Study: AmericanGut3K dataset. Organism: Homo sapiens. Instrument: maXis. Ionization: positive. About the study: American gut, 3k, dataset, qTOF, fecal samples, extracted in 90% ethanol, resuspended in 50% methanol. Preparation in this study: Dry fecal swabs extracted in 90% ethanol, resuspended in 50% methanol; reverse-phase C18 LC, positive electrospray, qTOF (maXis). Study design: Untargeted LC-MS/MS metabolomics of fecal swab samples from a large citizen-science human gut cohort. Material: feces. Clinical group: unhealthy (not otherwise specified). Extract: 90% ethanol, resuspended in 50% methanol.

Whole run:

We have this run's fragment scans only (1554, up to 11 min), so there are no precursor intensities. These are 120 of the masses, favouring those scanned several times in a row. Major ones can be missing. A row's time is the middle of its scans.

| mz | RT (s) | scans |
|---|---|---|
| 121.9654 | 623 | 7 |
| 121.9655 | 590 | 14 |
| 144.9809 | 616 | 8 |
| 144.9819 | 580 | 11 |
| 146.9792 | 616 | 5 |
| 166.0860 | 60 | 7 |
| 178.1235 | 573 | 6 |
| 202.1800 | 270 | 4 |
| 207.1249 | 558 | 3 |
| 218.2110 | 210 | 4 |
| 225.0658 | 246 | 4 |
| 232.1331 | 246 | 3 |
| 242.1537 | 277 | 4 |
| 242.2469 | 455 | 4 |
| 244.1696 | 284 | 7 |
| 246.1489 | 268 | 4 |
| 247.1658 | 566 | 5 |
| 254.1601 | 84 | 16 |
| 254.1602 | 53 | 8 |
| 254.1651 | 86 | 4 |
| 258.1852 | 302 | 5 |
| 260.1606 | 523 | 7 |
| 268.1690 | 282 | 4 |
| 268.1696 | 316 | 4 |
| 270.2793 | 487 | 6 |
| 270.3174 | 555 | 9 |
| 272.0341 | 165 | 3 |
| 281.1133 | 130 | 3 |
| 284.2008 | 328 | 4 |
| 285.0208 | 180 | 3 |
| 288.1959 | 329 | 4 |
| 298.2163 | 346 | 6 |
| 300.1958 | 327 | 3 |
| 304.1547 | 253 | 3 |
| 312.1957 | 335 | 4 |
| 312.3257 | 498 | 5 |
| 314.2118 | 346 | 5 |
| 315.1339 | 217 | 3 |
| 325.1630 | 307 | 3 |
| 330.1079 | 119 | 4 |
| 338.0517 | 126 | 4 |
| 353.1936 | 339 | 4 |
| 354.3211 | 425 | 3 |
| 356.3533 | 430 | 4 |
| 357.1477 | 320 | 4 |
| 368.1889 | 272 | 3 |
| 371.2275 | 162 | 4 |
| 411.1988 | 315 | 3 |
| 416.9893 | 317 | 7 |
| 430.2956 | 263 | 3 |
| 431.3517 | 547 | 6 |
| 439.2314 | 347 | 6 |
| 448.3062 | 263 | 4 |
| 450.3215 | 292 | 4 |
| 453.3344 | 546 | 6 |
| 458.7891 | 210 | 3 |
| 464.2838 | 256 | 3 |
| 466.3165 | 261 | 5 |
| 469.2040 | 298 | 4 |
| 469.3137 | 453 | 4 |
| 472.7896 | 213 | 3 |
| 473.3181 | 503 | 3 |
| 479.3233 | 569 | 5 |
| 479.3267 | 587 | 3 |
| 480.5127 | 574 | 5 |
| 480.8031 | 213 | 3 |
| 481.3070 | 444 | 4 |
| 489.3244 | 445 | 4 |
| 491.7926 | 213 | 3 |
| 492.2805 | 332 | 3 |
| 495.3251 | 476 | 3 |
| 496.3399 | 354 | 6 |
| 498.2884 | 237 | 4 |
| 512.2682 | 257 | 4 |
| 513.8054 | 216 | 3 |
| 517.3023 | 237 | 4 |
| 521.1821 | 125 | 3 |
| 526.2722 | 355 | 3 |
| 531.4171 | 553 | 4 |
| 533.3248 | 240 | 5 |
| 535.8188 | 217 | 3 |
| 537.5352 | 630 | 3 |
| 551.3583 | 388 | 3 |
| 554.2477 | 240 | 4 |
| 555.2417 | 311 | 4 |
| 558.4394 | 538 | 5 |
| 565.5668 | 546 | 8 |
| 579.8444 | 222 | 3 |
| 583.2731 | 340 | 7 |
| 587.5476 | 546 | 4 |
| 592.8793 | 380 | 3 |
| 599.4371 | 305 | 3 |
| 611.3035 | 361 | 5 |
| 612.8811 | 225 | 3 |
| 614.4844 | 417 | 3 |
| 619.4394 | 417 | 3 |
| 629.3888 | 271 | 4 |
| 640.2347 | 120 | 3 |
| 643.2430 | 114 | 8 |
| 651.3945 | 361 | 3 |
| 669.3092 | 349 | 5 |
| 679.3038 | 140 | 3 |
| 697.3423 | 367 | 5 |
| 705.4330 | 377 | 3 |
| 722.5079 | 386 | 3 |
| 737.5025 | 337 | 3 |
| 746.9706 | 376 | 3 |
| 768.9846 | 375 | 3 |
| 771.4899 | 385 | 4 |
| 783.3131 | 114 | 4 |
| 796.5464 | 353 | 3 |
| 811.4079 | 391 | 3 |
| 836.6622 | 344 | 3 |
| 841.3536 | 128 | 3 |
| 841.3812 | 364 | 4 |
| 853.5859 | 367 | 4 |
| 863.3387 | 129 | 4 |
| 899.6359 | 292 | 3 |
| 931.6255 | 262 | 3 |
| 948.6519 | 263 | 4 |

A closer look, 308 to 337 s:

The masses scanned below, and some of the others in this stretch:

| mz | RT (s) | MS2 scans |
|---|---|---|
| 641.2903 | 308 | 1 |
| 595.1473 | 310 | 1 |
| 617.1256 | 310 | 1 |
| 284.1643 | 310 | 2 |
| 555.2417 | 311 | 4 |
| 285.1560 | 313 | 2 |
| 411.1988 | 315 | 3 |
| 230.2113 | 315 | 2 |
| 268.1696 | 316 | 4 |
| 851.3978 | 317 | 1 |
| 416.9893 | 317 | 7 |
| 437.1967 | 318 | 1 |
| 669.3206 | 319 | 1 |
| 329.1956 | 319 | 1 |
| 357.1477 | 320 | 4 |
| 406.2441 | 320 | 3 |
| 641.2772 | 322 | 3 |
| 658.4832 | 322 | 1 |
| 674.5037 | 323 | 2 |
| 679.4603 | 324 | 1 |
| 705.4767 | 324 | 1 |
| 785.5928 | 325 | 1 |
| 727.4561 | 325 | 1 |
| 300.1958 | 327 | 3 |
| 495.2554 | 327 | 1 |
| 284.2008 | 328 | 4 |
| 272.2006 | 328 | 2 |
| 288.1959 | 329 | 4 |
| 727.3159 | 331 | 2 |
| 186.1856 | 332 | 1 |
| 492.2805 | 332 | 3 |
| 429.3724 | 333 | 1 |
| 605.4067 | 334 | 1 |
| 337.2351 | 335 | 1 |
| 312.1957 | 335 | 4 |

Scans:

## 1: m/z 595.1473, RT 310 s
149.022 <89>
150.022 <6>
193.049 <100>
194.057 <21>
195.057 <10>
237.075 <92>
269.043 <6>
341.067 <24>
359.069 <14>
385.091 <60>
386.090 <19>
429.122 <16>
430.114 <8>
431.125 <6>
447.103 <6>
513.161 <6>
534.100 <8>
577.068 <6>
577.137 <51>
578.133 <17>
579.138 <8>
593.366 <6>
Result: Best formula C21H23FN10O8S as [M+H]+; not identified further.
Annotated peaks: 431.125: C14H20FN8O5S+ | 447.103: C13H19N8O8S+ | 577.137: C21H22FN10O7S+ (loss of H2O)

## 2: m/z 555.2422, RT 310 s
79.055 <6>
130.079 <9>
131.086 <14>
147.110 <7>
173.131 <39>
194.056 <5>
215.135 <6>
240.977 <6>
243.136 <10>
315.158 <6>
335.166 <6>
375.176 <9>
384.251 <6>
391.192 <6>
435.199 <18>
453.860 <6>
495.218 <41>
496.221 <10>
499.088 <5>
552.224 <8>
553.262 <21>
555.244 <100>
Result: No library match. Formula: undetermined.

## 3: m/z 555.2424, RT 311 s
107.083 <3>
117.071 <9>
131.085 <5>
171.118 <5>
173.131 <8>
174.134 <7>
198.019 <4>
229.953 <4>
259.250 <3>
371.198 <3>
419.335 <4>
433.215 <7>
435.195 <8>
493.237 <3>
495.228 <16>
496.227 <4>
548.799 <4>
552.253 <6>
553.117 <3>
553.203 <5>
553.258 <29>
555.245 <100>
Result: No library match. Formula: undetermined. Low-mass fragments fit 131.085 C10H11+.

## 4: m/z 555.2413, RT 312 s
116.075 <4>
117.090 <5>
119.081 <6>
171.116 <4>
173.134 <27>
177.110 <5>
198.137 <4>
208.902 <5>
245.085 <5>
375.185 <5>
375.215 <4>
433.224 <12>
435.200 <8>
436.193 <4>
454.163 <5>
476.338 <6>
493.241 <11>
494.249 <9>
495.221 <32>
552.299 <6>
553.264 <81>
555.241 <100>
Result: Tentative composition C25H40NaO12+. This scan alone may not settle the call.

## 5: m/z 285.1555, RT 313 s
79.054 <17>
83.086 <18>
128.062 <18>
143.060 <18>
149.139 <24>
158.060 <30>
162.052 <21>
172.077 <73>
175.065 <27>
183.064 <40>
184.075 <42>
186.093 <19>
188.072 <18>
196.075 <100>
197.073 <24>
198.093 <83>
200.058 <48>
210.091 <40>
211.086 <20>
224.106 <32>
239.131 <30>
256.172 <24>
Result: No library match. Formula: undetermined. Low-mass fragments fit 149.139 C5H17N4O+.

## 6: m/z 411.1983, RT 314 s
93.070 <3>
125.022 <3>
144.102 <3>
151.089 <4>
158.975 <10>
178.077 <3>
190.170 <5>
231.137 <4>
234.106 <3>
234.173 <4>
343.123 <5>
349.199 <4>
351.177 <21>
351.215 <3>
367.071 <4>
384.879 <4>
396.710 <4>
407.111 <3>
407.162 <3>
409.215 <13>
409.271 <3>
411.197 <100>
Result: The ion is C19H32NaO8+. This scan alone may not settle the call.

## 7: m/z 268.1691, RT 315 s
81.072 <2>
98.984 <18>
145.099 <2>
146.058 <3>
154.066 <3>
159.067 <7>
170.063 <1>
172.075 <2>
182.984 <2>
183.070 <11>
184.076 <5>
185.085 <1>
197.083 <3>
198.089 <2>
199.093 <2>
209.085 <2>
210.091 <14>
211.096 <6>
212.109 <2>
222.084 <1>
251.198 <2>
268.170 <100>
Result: Likely metal adduct ion.

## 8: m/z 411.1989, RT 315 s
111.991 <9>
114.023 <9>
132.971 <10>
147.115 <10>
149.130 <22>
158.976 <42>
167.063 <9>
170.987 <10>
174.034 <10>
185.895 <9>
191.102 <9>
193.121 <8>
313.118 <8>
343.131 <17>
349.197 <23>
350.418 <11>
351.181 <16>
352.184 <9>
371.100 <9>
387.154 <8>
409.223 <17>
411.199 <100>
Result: Tentative composition C19H32NaO8+.

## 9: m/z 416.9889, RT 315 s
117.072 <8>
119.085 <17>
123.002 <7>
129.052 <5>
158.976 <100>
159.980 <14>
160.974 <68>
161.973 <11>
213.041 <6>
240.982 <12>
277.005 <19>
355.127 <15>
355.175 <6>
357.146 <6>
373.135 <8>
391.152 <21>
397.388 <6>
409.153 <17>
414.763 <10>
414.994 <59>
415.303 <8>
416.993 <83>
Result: Likely inorganic or metal-containing ion. This scan alone may not settle the call.

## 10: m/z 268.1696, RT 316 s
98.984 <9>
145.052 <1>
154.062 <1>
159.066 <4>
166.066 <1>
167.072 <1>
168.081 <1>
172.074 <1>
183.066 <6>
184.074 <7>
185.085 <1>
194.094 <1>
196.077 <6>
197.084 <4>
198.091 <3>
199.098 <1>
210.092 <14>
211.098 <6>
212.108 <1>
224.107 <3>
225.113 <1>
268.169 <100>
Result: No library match. Formula: undetermined. Low-mass fragments fit 168.081 C12H10N+.

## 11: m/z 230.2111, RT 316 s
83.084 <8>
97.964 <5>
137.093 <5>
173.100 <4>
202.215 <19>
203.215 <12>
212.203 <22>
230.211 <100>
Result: The ion is C13H28NO2+. This scan alone may not settle the call.

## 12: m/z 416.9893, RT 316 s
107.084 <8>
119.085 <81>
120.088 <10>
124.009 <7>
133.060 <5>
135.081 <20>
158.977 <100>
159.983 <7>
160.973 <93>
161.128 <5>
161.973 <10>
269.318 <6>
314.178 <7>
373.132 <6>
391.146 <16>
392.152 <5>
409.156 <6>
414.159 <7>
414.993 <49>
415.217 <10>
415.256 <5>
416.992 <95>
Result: Likely inorganic or metal-containing ion. This scan alone may not settle the call.

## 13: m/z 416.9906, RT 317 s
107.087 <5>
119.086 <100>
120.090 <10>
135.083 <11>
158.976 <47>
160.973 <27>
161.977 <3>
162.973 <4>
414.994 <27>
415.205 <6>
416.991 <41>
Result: Likely inorganic or metal-containing ion. This scan alone may not settle the call.

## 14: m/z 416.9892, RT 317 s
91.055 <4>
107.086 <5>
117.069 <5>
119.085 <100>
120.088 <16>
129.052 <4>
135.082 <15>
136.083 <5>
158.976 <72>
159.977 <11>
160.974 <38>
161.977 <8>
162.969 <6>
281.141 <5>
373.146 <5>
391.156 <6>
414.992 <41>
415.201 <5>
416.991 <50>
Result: Likely inorganic or metal-containing ion. This scan alone may not settle the call.

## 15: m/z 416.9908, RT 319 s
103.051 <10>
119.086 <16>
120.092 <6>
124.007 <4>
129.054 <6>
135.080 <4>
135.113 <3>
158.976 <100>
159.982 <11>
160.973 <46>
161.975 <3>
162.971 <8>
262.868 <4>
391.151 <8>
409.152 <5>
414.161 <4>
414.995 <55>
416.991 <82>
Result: Likely inorganic or metal-containing ion.

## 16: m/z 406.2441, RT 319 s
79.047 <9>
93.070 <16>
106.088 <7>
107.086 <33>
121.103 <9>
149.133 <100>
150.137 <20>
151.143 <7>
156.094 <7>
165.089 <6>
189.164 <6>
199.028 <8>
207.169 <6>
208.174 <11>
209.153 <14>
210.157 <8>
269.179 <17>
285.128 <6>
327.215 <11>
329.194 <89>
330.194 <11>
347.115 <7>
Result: Tentative composition C19H36NO8+. This scan alone may not settle the call.
Annotated peaks: 93.070: C7H9+ | 107.086: C8H11+ | 149.133: C11H17+ | 189.164: C14H21+ | 209.153: C13H21O2+ | 329.194: C17H29O6+ (loss of C2H7NO2)

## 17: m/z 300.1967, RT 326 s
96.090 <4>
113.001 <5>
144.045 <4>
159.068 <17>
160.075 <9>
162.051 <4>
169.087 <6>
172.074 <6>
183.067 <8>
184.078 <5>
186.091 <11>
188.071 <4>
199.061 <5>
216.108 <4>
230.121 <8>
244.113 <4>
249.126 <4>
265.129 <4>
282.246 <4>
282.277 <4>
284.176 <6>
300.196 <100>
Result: Tentative composition C19H26NO2+. This scan alone may not settle the call.

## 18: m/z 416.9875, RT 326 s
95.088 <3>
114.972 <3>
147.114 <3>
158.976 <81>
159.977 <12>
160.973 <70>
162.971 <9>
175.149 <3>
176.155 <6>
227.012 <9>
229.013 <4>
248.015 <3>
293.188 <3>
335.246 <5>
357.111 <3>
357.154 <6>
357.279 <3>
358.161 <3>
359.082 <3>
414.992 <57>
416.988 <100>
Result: Likely inorganic or metal-containing ion.

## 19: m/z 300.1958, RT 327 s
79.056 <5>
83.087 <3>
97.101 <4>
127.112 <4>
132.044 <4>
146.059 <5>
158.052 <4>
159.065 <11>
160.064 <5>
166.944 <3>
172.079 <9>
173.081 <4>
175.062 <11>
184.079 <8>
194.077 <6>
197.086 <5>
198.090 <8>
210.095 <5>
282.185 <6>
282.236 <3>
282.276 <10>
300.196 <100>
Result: Ion C19H26NO2+, likely [M+H]+ of C19H25NO2; structure open.

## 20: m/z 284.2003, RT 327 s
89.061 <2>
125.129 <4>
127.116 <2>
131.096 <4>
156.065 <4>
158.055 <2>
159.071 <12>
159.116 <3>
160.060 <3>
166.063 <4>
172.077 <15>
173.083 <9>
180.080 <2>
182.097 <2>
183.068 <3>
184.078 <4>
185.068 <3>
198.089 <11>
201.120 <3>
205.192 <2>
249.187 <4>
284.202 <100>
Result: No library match. Formula: undetermined. Low-mass fragments fit 159.116 C12H15+.

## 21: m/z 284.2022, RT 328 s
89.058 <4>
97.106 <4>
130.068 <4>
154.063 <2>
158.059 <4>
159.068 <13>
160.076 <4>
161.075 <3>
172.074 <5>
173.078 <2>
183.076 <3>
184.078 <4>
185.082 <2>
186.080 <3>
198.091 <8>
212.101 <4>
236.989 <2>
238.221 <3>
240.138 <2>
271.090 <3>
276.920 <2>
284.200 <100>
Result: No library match. Formula: undetermined. Low-mass fragments fit 158.059 C10H8NO+.

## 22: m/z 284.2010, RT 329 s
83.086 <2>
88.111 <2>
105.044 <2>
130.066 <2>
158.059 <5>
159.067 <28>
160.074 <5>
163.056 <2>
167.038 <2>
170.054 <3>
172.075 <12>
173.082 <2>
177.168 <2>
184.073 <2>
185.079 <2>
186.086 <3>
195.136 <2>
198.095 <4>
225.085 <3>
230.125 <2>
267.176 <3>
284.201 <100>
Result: Ion C19H26NO+, likely [M+H]+ of C19H25NO; structure open. This scan alone may not settle the call.
Annotated peaks: 83.086: C6H11+ | 159.067: C10H9NO+• | 172.075: C11H10NO+ | 284.201: precursor
Chance of each structure for C19H25NO [M+H]+: 3-methyl-2-[(E)-non-2-enyl]-1H-quinolin-4-one, CCCCCCC=CCc1[nH]c2ccccc2c(=O)c1C, p=9% | 3-methyl-2-[(E)-non-1-enyl]-1H-quinolin-4-one, CCCCCCCC=Cc1[nH]c2ccccc2c(=O)c1C, p=3% | something else, p=88%

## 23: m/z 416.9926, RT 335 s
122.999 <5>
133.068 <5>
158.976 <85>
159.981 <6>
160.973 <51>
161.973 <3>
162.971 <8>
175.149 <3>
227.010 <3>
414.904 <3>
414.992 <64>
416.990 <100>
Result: Likely inorganic or metal-containing ion.

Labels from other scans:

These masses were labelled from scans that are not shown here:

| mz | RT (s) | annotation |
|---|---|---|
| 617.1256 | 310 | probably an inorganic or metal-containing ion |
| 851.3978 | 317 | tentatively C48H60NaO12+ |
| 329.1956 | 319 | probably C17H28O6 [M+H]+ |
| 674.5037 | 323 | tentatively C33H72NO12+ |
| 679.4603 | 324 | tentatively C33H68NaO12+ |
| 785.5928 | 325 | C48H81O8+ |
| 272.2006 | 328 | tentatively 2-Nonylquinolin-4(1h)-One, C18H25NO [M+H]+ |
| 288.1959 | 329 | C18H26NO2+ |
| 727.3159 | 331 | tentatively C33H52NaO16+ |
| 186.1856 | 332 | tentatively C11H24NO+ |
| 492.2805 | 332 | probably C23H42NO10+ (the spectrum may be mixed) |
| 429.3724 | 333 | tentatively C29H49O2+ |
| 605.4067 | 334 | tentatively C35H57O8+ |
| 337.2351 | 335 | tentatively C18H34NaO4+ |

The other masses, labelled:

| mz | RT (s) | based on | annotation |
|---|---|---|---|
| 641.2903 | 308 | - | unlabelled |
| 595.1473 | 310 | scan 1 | probably C21H23FN10O8S [M+H]+ |
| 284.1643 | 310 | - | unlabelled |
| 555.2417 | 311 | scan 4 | tentatively C25H40NaO12+ |
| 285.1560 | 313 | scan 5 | unlabelled |
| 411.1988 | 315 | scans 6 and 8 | probably C19H32NaO8+ |
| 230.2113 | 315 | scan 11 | probably C13H28NO2+ |
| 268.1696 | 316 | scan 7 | probably a metal adduct ion |
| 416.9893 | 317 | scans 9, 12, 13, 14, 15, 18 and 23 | probably an inorganic or metal-containing ion |
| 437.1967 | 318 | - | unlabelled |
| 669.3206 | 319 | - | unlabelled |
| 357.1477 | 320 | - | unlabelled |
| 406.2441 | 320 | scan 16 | tentatively C19H36NO8+ |
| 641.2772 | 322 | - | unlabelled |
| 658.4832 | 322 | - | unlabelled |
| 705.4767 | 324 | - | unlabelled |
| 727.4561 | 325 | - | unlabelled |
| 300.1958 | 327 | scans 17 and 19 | probably C19H25NO2 [M+H]+ |
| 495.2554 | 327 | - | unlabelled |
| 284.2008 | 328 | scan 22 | probably C19H25NO [M+H]+ |
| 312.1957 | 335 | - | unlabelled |